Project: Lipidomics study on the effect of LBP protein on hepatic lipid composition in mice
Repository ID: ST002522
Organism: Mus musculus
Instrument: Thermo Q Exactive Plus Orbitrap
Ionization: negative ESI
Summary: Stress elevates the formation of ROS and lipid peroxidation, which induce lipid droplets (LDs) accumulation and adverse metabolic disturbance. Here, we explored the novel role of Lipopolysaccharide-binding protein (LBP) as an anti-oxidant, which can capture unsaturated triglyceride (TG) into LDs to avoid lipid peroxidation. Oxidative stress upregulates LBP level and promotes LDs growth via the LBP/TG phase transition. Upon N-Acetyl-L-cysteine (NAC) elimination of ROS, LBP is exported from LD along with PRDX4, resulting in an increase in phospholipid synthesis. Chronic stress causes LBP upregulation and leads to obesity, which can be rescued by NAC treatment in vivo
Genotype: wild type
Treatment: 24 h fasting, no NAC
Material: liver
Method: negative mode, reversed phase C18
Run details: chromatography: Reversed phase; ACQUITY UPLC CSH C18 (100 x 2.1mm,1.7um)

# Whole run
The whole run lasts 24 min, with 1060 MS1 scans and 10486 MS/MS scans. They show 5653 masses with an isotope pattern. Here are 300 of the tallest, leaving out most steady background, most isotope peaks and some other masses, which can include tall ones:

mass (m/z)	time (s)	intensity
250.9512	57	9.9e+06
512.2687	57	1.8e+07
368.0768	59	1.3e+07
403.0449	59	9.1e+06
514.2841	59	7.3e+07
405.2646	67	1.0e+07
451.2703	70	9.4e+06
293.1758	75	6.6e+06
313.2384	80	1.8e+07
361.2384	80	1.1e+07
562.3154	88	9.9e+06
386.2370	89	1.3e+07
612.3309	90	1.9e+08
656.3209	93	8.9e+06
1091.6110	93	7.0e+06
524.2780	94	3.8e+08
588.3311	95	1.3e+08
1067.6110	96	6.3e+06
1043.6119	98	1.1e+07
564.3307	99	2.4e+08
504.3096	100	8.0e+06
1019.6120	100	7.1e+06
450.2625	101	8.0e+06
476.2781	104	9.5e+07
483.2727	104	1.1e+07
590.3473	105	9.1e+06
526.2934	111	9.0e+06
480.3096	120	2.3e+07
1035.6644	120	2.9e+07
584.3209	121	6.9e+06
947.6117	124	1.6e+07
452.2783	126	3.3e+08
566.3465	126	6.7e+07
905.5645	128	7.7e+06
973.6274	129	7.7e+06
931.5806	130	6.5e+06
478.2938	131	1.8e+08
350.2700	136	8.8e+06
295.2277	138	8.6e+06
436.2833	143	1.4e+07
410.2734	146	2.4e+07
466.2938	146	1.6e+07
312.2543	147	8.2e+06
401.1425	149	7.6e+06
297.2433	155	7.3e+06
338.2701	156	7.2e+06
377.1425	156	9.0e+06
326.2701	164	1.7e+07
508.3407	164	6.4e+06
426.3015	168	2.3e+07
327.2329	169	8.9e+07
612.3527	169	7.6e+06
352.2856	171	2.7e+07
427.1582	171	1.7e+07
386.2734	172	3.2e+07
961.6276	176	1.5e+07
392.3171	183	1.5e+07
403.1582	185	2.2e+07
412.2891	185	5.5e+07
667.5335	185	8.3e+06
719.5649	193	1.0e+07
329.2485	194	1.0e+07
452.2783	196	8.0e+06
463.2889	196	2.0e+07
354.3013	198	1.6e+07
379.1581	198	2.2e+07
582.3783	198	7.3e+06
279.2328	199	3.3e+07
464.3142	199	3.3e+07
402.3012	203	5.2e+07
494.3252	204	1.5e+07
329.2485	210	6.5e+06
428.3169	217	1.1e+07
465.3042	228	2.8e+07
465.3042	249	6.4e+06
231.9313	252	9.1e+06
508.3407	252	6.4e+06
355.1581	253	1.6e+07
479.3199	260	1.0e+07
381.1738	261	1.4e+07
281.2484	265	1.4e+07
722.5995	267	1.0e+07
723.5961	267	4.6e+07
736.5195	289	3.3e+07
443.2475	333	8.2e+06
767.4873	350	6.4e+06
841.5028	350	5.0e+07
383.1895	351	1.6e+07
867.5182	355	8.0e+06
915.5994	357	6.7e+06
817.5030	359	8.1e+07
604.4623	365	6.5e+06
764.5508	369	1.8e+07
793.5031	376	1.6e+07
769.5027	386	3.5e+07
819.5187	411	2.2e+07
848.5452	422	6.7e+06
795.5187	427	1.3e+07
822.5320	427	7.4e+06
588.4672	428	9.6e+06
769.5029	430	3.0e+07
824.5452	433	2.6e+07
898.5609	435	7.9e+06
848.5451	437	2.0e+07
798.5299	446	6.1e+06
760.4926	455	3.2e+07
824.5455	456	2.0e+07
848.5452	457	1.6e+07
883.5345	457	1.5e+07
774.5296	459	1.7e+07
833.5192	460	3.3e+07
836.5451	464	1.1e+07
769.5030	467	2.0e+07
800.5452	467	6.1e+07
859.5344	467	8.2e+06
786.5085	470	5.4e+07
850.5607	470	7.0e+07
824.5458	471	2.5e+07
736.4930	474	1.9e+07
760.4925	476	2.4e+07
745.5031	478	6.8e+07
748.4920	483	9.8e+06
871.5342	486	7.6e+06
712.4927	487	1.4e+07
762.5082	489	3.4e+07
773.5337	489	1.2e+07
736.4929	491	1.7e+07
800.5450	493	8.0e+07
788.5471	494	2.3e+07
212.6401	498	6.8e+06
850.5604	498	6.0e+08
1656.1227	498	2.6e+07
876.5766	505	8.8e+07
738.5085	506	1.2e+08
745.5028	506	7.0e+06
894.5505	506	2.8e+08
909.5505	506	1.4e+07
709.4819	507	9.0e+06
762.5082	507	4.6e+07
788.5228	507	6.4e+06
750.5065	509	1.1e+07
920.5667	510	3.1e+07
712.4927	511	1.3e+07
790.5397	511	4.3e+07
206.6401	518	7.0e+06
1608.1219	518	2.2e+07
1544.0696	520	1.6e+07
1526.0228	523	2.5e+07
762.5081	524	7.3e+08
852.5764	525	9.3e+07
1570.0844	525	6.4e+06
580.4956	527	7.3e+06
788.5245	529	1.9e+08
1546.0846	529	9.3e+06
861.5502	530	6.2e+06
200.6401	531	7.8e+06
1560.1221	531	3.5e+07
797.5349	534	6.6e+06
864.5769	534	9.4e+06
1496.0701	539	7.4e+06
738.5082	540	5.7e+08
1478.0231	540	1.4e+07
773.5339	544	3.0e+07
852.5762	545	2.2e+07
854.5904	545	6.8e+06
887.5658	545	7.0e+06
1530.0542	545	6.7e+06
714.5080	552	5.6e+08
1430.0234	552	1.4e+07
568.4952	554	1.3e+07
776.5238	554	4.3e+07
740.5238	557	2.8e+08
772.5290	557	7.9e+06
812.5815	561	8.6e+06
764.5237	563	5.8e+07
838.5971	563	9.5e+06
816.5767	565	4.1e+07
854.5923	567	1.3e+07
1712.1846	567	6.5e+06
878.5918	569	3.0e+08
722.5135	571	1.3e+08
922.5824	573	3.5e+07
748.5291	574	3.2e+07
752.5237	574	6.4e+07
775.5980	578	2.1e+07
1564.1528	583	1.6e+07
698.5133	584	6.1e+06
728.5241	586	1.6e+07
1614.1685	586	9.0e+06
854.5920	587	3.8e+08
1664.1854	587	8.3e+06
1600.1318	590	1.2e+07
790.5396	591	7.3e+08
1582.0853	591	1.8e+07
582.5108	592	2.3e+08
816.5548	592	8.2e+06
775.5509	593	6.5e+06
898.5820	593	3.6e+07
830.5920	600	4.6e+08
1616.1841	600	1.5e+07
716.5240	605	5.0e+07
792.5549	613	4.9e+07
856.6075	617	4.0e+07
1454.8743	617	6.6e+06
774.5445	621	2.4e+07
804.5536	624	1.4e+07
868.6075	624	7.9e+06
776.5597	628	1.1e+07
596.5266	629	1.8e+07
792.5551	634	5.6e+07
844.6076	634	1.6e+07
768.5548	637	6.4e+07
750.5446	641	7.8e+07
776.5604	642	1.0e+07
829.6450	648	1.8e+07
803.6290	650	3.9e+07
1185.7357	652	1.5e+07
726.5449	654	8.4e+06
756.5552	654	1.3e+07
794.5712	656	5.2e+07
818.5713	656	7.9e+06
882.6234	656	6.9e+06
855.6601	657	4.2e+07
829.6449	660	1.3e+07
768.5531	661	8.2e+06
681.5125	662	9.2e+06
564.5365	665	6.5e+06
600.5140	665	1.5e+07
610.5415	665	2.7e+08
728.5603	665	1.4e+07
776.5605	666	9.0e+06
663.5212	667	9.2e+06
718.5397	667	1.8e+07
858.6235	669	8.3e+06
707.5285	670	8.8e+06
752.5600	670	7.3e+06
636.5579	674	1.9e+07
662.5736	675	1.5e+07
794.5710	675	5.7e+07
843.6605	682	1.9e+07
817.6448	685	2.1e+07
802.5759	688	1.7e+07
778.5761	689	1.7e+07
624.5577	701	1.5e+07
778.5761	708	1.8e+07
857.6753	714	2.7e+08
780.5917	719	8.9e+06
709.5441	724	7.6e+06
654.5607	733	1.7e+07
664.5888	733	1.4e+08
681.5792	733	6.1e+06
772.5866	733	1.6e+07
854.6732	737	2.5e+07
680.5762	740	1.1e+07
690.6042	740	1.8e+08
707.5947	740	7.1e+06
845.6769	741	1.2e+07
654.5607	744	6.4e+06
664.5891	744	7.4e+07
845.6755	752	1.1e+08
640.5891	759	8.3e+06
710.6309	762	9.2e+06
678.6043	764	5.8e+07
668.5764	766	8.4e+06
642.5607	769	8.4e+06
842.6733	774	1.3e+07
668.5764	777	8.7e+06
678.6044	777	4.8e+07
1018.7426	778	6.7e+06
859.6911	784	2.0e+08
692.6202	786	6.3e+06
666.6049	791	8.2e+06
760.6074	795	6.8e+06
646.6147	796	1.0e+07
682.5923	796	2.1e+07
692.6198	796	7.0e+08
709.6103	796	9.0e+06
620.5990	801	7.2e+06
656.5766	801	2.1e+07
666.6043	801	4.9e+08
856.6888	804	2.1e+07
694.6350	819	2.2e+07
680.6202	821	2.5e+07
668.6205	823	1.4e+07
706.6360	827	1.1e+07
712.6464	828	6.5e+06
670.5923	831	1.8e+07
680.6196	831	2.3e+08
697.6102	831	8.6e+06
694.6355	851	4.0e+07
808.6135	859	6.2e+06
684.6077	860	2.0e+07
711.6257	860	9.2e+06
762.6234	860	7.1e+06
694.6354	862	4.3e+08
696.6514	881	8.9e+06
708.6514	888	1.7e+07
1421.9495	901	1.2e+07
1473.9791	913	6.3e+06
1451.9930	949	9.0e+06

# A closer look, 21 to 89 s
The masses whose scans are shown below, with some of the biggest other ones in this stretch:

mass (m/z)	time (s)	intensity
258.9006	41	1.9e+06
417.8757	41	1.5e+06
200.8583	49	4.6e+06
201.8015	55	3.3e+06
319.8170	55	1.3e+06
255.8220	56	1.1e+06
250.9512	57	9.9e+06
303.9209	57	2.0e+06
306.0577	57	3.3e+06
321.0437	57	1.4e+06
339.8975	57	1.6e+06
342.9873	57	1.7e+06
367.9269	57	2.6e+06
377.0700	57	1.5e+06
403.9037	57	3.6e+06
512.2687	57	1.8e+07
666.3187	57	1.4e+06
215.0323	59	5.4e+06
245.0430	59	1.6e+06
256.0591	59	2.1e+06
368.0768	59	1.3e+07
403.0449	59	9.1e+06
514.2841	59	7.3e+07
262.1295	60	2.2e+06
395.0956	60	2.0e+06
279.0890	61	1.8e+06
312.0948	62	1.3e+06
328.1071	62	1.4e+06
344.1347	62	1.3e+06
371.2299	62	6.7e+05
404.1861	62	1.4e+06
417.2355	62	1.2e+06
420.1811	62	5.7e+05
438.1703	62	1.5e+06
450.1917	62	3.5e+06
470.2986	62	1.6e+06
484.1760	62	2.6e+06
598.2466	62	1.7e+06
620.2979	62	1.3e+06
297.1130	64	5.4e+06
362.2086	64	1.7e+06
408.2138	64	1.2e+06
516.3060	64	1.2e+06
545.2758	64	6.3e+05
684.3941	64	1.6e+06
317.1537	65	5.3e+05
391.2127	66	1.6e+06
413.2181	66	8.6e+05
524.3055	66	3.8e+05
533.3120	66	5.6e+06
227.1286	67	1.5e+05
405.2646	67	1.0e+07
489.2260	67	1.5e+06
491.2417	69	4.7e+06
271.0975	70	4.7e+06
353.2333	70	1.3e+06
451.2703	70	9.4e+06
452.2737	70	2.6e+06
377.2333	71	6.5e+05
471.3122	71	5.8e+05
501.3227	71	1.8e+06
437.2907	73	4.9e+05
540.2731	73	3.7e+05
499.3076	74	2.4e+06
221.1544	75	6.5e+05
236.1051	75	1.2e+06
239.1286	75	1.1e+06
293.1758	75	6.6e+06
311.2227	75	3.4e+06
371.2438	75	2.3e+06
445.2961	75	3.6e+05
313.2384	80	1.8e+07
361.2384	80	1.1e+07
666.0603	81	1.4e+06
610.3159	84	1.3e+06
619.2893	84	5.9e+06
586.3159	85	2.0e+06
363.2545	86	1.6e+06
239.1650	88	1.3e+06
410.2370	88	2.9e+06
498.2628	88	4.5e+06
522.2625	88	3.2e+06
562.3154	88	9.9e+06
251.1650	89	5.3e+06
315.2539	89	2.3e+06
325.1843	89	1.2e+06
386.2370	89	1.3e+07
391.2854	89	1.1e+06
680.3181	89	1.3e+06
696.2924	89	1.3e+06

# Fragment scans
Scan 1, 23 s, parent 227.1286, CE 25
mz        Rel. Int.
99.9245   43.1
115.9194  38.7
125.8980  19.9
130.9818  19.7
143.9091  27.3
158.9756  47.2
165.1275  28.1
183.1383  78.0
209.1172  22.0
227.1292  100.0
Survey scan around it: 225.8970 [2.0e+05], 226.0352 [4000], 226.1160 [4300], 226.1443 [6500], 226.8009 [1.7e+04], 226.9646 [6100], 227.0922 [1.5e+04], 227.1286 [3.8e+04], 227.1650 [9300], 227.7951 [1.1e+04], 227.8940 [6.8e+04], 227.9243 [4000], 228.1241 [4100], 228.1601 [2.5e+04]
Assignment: Ion formula probably C12H19O4-. The call may need more than this one scan. The spectrum may be mixed.

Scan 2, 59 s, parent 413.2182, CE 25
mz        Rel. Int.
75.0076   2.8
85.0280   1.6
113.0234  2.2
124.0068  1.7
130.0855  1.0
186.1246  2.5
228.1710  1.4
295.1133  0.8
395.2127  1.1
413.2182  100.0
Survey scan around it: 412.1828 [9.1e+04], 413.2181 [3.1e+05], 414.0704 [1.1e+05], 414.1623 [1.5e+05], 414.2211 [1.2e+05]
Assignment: Ion C21H33O8-, likely [M-H]- of C21H34O8; structure open.

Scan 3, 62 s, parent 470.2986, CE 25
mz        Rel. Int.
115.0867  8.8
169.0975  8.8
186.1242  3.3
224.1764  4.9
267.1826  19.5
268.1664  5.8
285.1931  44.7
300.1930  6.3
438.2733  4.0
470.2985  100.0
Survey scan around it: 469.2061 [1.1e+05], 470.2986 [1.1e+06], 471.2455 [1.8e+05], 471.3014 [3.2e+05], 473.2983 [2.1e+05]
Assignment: Ion C22H40N5O6-, likely [M-H]- of C22H41N5O6; structure open. (p = 0.95)

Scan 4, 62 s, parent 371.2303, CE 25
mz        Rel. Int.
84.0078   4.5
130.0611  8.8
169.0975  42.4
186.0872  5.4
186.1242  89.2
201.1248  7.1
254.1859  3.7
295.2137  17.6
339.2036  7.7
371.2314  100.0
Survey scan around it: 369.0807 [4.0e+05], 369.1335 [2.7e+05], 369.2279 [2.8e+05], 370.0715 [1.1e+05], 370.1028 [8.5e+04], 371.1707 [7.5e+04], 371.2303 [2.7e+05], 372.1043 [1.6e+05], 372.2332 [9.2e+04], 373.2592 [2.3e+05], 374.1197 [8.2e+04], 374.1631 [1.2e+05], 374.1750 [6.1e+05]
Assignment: Ion formula probably C17H31N4O5-. (p = 0.79)

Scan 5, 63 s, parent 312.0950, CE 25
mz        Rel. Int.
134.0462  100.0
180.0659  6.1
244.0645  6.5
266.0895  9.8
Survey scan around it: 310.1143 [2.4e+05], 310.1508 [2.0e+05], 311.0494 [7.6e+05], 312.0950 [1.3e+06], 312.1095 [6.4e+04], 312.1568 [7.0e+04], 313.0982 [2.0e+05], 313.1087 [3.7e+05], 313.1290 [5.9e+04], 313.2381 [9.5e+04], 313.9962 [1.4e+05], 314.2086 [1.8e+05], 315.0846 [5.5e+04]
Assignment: Composition C11H14N5O6-; not identified further. (p = 1.00) Likely class: Purine nucleosides.

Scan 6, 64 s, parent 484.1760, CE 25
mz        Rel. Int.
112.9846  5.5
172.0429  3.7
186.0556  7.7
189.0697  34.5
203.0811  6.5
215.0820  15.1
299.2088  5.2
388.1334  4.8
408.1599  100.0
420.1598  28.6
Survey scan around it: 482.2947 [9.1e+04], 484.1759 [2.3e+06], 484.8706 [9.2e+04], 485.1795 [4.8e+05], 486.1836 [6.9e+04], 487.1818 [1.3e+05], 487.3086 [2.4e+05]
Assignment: Composition C21H30N3O8S-; not identified further. (p = 0.98)

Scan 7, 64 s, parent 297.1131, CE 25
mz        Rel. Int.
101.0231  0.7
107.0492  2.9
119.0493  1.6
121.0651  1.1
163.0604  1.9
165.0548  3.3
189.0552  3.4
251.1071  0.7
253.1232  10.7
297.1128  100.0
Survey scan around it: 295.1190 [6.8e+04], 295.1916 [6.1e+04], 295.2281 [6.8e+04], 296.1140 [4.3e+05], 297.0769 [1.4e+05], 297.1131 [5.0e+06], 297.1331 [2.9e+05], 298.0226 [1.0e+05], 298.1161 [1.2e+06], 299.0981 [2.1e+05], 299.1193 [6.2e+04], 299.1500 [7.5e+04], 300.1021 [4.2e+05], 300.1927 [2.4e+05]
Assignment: Enterolactone, C18H18O4, [M-H]-, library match (level 2). SMILES O=C1OCC(Cc2cccc(O)c2)C1Cc1cccc(O)c1

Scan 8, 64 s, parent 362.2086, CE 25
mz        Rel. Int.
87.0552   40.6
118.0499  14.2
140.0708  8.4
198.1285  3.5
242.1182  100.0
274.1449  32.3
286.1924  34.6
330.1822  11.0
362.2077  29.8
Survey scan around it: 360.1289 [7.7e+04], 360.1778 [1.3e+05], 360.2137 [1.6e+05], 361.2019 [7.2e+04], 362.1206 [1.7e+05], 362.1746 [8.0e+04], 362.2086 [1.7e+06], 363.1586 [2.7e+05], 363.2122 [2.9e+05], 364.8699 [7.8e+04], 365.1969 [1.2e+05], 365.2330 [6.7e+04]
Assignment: Composition C19H28N3O4-; not identified further. (p = 0.98) Likely class: Polypeptides.

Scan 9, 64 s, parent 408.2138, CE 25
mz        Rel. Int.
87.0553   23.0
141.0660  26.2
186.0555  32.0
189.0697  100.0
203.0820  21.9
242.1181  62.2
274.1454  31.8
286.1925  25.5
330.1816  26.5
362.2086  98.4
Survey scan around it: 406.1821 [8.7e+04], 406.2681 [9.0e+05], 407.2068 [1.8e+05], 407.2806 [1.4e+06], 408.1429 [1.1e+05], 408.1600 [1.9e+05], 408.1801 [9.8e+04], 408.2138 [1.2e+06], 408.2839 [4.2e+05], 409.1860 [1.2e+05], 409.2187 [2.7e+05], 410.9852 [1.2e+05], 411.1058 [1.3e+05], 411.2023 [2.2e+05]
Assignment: Composition C20H30N3O6-; not identified further. (p = 0.95) Likely class: Polypeptides. This ion alone may not settle the call.

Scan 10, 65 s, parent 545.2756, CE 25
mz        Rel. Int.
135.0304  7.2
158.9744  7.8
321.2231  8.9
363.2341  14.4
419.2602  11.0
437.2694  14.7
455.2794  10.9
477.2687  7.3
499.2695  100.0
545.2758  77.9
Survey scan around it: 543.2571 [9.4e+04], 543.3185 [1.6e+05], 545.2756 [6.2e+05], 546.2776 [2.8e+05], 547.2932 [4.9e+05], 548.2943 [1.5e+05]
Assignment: Composition C30H41O9-; not identified further. (p = 0.97)

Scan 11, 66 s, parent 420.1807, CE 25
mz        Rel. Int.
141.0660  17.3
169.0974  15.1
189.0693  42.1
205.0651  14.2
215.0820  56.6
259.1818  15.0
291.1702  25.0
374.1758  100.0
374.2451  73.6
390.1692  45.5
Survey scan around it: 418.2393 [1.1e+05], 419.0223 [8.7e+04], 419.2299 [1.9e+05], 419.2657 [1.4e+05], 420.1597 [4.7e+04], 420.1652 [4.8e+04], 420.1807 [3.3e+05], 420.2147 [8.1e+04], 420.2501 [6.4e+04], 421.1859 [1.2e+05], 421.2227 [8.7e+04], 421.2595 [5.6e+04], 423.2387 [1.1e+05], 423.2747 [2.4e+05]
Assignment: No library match. No confident formula. Mass differences fit CH2O to 390.1692, CH2O2 to 374.1758.

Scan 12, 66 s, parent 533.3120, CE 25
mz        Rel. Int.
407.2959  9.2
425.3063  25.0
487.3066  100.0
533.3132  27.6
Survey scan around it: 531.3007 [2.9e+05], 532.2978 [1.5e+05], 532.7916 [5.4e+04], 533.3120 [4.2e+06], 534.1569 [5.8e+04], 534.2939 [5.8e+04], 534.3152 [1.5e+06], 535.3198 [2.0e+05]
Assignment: Composition C30H45O8-; not identified further. (p = 0.99)

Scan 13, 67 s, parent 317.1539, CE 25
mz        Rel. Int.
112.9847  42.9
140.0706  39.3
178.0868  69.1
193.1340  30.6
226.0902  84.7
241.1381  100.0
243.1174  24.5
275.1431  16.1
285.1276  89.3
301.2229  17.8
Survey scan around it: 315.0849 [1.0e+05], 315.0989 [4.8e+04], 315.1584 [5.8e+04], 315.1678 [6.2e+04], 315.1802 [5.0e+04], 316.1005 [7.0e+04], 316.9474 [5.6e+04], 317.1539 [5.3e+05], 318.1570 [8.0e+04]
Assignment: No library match. Formula candidates: C14H25N2O4S-, score 0.39. Mass differences fit CH4O to 285.1276, C2H2O to 275.1431, C3H9NO2 to 226.0902.

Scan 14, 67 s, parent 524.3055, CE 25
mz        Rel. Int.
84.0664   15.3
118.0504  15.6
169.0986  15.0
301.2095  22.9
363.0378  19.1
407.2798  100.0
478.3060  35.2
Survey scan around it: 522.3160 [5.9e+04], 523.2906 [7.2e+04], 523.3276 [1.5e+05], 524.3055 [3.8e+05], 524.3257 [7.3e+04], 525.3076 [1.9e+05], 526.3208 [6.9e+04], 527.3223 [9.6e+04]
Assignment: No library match. No confident formula.

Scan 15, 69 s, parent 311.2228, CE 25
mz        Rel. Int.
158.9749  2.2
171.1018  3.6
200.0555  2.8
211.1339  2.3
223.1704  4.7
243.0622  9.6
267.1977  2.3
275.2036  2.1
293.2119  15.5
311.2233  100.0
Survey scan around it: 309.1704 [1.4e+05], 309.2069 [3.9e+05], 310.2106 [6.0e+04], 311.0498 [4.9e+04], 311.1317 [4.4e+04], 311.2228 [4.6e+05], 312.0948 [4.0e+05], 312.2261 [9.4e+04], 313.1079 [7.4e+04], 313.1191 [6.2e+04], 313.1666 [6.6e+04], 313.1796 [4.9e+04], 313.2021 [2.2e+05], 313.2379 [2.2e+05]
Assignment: Ion C18H31O4-, likely [M-H]- of C18H32O4; structure open. This scan alone may not settle the call. (p = 0.82)

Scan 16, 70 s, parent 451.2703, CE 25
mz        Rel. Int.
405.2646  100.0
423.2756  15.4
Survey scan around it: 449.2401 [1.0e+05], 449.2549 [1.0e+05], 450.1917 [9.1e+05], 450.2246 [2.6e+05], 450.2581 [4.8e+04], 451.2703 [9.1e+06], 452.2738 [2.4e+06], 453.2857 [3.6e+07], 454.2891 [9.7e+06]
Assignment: Composition C25H39O7-; not identified further. (p = 1.00) Likely class: Steroids and steroid derivatives.

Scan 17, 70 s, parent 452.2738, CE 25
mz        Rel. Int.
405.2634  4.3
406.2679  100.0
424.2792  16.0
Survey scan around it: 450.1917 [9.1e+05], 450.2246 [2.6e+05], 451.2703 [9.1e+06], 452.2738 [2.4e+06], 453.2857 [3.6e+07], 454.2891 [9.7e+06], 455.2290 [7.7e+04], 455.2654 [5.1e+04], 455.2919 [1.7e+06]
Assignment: Composition C25H39O7-; not identified further. The selected precursor is its M+1 isotope peak.

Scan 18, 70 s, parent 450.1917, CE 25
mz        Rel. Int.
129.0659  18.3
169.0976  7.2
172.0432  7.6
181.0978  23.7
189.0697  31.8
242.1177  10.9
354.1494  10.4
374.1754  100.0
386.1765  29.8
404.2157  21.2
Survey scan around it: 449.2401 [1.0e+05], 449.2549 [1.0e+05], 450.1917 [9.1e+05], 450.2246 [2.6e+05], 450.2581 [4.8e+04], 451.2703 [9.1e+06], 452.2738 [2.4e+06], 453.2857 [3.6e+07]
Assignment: Ion formula probably C18H32N3O8S-. (p = 0.82)

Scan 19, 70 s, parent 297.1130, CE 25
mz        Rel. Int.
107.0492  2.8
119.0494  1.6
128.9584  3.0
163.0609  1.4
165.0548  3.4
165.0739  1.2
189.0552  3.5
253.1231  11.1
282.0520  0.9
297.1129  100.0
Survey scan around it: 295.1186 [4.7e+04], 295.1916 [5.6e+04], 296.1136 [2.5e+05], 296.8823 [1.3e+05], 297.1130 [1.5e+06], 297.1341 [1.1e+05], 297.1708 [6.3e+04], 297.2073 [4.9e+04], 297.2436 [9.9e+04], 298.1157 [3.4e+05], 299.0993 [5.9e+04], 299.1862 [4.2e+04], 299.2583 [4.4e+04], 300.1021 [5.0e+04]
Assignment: Composition C18H17O4-; not identified further. (p = 1.00)

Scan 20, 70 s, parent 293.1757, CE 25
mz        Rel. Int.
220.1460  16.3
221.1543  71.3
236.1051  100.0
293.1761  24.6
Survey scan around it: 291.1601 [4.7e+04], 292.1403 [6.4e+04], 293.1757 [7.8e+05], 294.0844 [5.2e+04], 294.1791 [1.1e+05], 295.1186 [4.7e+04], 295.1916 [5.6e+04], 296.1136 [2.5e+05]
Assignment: Composition C17H25O4-; not identified further. (p = 1.00)

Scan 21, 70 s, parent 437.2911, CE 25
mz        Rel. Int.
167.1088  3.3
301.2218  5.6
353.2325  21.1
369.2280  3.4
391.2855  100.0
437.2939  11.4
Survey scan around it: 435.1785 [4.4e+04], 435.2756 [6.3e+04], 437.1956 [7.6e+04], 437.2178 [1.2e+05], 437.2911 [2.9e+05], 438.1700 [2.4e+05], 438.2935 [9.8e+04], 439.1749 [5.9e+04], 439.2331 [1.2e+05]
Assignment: Composition C25H41O6-; not identified further. (p = 1.00)

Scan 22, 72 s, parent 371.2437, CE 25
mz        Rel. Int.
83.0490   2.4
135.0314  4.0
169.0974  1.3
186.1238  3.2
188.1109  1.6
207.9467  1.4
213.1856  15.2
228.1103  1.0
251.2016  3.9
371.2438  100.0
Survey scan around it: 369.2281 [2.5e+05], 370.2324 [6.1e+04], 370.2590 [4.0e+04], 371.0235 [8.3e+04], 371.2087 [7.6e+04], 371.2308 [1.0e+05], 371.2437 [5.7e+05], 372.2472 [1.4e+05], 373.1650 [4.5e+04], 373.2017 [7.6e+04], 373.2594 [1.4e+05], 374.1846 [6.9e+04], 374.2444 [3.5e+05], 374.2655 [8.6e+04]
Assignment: Ion formula probably C20H35O6-. This ion alone may not settle the call. (p = 0.72)

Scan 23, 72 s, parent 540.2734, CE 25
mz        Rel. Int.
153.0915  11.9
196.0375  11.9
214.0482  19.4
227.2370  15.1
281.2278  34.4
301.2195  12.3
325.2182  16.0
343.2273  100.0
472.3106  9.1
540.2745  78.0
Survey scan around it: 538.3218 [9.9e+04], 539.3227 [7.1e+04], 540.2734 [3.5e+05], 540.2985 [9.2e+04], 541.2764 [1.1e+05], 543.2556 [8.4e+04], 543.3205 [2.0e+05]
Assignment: [M-H]- of LPE 22:6;O, C27H44NO8P. (p = 0.93)

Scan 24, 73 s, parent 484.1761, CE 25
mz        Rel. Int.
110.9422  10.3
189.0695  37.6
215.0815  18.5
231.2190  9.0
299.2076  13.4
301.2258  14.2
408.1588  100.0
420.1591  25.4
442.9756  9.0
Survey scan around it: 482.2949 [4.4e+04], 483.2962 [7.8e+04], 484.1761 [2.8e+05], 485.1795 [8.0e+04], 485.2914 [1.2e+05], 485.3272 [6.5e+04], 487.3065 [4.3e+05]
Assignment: Composition C21H30N3O8S-; not identified further. (p = 0.98)

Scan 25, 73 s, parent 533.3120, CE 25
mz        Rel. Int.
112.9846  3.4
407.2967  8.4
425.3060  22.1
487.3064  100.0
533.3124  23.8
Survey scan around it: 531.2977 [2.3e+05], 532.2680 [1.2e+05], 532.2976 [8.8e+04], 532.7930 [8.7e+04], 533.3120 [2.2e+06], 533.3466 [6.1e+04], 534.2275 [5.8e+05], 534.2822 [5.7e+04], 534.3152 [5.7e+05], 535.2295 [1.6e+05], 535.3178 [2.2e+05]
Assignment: Composition C30H45O8-; not identified further. (p = 0.99)

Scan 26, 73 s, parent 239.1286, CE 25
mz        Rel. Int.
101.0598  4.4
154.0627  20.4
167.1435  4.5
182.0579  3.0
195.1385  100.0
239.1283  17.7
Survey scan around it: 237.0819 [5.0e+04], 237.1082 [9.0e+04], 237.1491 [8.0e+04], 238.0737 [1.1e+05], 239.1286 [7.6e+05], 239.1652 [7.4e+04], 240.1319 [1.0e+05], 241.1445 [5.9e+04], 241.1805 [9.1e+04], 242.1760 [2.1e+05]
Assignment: Ion C13H19O4-, likely [M-H]- of C13H20O4; structure open. (p = 0.98).
Chance of each structure for C13H20O4 [M-H]-: CC(C)CC(=O)C1=C(O)C(CC(C)C)OC1=O: 7%; CC(C)(C)C(=O)C1(O)OC(=O)C=C1C(C)(C)C (in silico): 7%; other: 86%

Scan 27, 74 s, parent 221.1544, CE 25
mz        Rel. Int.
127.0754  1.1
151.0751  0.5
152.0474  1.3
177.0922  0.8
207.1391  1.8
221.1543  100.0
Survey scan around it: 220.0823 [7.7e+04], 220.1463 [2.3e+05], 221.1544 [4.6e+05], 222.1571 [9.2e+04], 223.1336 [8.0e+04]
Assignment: Appears at about the same time as scan 20, which has this ion among its fragments, so it may be a piece formed before the scan. Going by this scan only: Composition C14H21O2-; not identified further. Possibly formed in the source. (p = 0.97)

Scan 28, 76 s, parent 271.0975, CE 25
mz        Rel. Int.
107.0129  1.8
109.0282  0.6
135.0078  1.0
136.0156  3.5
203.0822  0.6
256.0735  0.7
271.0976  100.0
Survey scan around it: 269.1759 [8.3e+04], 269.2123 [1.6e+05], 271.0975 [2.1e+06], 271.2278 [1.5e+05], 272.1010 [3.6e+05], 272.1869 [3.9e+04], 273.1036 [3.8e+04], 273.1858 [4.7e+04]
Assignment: [M-H]- of C16H16O4; best candidate, uncertain: Angolensin (r), COc1ccc(C(C)C(=O)c2ccc(O)cc2O)cc1. (p = 0.60).
Chance of each structure for C16H16O4 [M-H]-: Angolensin (r), COc1ccc(C(C)C(=O)c2ccc(O)cc2O)cc1: 60%; other: 40%

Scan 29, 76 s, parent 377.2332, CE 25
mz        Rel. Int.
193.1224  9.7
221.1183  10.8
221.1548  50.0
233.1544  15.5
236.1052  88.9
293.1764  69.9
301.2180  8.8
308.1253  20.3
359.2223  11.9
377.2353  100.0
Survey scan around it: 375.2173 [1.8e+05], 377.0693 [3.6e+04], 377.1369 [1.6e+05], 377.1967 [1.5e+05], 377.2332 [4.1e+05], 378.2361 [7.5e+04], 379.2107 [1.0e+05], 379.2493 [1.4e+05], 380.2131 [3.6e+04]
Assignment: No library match. Formula candidates: C22H33O5-, score 0.95. The first would be C22H34O5 as [M-H]-. Mass differences fit H2O to 359.2223.

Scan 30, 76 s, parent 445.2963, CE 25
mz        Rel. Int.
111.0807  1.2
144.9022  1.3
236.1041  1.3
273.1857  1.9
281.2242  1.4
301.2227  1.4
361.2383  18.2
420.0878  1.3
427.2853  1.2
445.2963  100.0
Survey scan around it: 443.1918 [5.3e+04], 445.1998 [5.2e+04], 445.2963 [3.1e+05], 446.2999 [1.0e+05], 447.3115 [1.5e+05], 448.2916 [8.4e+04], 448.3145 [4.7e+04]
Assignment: Composition C27H41O5-; not identified further. (p = 0.94).
Chance of each structure for C27H42O5 [M-H]-: CC(C)=CC(O)C(O)C(C)=CCCC(C)(O)CCCC1(C)CCc2cc(O)cc(C)c2O1: 11%; other: 89%

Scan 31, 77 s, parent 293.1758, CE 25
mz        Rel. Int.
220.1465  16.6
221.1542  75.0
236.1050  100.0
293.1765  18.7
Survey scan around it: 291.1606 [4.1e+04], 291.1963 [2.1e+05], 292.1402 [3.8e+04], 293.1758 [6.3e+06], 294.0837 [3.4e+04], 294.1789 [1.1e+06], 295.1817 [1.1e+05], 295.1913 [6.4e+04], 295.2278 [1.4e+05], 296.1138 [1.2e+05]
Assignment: Ion C17H25O4-, likely [M-H]- of C17H26O4; structure open. (p = 0.99).
Chance of each structure for C17H26O4 [M-H]-: CC(C)(C)C1=CC(O)(CCC(=O)O)C=C(C(C)(C)C)C1=O: 37%; CCOC(=O)C1=CC(O)(C(C)(C)C)C(=O)C(C(C)(C)C)=C1: 4%; (3,5-ditert-butyl-4-hydroxyphenyl) 3-hydroxypropanoate, CC(C)(C)c1cc(OC(=O)CCO)cc(C(C)(C)C)c1O: 4%; other: 55%

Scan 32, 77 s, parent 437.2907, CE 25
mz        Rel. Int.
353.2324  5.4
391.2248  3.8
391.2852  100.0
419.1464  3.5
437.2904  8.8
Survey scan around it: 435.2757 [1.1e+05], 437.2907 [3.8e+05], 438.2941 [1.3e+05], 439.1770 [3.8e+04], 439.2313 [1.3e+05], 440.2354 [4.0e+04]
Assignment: Composition C25H41O6-; not identified further. This scan alone may not settle the call. (p = 0.98)

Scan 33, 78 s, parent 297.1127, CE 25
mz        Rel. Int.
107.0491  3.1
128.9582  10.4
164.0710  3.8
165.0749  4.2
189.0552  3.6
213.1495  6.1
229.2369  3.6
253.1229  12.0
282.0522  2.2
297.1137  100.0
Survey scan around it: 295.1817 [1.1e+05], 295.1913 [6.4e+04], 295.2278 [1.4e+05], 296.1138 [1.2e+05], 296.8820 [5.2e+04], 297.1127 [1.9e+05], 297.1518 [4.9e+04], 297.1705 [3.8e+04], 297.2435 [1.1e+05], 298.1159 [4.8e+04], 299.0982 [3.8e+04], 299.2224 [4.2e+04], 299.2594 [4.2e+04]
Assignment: Ion formula probably C18H17O4-. This scan alone may not settle the call. The spectrum may be mixed.

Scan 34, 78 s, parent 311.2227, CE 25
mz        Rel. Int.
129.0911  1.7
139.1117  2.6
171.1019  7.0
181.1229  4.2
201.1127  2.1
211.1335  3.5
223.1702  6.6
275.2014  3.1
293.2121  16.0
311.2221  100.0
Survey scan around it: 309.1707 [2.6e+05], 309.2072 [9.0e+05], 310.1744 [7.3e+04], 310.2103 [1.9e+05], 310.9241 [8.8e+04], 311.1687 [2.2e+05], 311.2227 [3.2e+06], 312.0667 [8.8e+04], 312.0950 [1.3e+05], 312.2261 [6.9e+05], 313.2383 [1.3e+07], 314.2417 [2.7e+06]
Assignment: Ion C18H31O4-, likely [M-H]- of C18H32O4; structure open. (p = 0.97)

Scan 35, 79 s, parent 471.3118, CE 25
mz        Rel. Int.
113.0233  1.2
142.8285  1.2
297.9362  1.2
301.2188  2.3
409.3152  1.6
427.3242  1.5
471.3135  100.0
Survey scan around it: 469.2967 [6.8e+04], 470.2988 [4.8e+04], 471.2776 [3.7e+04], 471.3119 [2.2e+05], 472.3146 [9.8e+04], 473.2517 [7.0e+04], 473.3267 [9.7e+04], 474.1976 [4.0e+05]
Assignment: Ion formula probably C29H43O5-. This scan alone may not settle the call.

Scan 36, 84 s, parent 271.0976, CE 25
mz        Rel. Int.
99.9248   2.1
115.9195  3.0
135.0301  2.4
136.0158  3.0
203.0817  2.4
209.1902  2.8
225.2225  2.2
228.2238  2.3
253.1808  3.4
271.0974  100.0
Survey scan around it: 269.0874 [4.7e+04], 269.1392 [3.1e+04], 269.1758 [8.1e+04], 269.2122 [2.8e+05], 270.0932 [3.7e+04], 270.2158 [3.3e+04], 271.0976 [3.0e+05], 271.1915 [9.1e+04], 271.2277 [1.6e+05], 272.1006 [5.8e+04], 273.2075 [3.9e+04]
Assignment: Ion formula probably C16H15O4-.

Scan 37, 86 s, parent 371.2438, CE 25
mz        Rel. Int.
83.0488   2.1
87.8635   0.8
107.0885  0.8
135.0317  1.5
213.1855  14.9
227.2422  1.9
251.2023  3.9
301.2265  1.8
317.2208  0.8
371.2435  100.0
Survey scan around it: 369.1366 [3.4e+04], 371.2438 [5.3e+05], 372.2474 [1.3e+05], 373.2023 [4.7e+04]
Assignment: Ion formula probably C20H35O6-. This scan alone may not settle the call. (p = 0.69)

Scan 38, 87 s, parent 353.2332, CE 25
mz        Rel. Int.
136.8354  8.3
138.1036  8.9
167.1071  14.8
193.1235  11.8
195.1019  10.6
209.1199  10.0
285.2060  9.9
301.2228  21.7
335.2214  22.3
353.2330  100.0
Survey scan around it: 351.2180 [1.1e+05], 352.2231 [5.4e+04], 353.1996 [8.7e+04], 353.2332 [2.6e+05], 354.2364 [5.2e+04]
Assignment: Ion formula probably C20H33O5-.

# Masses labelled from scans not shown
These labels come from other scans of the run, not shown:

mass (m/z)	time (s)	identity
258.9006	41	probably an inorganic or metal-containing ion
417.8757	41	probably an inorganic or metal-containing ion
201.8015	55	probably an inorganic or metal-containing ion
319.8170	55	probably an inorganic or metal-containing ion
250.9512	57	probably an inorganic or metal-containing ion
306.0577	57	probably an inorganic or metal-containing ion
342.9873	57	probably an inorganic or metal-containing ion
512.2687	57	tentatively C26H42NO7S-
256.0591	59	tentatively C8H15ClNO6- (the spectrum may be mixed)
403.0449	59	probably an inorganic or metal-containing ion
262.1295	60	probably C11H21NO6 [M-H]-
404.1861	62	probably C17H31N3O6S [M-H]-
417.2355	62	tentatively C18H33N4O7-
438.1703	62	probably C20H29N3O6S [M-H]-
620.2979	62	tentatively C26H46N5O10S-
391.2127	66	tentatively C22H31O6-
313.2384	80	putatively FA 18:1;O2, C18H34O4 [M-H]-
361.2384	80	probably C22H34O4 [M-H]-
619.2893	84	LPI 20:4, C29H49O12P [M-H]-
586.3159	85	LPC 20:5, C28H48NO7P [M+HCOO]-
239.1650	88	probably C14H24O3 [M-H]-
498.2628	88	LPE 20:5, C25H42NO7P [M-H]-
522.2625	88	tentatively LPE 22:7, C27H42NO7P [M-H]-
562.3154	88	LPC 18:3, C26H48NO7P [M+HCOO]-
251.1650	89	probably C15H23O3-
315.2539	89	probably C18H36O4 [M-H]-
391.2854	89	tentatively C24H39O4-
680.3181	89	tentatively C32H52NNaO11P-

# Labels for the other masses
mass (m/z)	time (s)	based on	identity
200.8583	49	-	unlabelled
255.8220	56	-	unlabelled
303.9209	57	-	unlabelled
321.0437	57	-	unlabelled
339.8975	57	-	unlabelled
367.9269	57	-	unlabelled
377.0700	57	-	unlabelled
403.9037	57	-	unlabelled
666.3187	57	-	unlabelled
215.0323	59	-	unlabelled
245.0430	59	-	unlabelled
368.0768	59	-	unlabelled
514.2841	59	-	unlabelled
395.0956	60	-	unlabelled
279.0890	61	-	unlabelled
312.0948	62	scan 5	C11H14N5O6-
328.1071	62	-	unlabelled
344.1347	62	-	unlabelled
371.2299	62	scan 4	tentatively C17H31N4O5-
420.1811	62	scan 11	unlabelled
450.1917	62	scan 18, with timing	probably [M+HCOO]- of the molecule that gives 404.1861 (C17H31N3O6S)
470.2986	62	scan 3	probably C22H41N5O6 [M-H]-
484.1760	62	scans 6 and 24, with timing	probably [M+HCOO]- of the molecule that gives 438.1703 (C20H29N3O6S)
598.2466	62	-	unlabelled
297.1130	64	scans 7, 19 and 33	putatively Enterolactone, C18H18O4 [M-H]-
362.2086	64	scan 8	C19H28N3O4-
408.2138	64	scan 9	probably C20H30N3O6-
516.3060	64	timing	probably [M+HCOO]- of the molecule that gives 470.2986 (C22H41N5O6)
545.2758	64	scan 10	C30H41O9-
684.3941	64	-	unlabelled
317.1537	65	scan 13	unlabelled
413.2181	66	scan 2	probably C21H34O8 [M-H]-
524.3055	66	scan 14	unlabelled
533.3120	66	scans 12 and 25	C30H45O8-
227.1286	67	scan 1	tentatively C12H19O4- (the spectrum may be mixed)
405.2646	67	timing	probably an in-source fragment of the molecule that gives 451.2703 (C25H39O7-)
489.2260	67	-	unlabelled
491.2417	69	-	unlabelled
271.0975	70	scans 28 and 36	tentatively Angolensin (r), C16H16O4 [M-H]-
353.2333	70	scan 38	tentatively C20H33O5-
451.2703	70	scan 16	C25H39O7-
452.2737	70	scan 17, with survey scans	probably an isotope peak of 451.2703
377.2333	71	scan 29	unlabelled
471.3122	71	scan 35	tentatively C29H43O5-
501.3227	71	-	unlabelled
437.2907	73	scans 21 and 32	C25H41O6-
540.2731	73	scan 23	LPE 22:6;O, C27H44NO8P [M-H]-
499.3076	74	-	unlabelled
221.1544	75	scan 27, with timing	C14H21O2-, probably an in-source fragment of the molecule that gives 293.1758 (C17H26O4)
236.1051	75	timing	probably an in-source fragment of the molecule that gives 293.1758 (C17H26O4)
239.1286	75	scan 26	probably C13H20O4 [M-H]-
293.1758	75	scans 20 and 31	probably C17H26O4 [M-H]-
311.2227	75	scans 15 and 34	probably C18H32O4 [M-H]-
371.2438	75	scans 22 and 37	tentatively C20H35O6-
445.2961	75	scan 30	C27H41O5-
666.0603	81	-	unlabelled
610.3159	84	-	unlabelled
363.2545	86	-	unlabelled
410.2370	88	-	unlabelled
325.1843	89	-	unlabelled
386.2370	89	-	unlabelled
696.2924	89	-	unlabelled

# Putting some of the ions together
- At 62 s, 2 masses probably come from one molecule, C22H41N5O6: 470.2986 [M-H]- and 516.3060 [M+HCOO]-.
- At 62 s, 2 masses probably come from one molecule, C20H29N3O6S: 438.1703 [M-H]- and 484.1760 [M+HCOO]-.
- At 62 s, 2 masses probably come from one molecule, C17H31N3O6S: 404.1861 [M-H]- and 450.1917 [M+HCOO]-.
- At 75 s, 3 masses probably come from one molecule, C17H26O4: 293.1758 [M-H]-, 221.1544 fragment and 236.1051 fragment.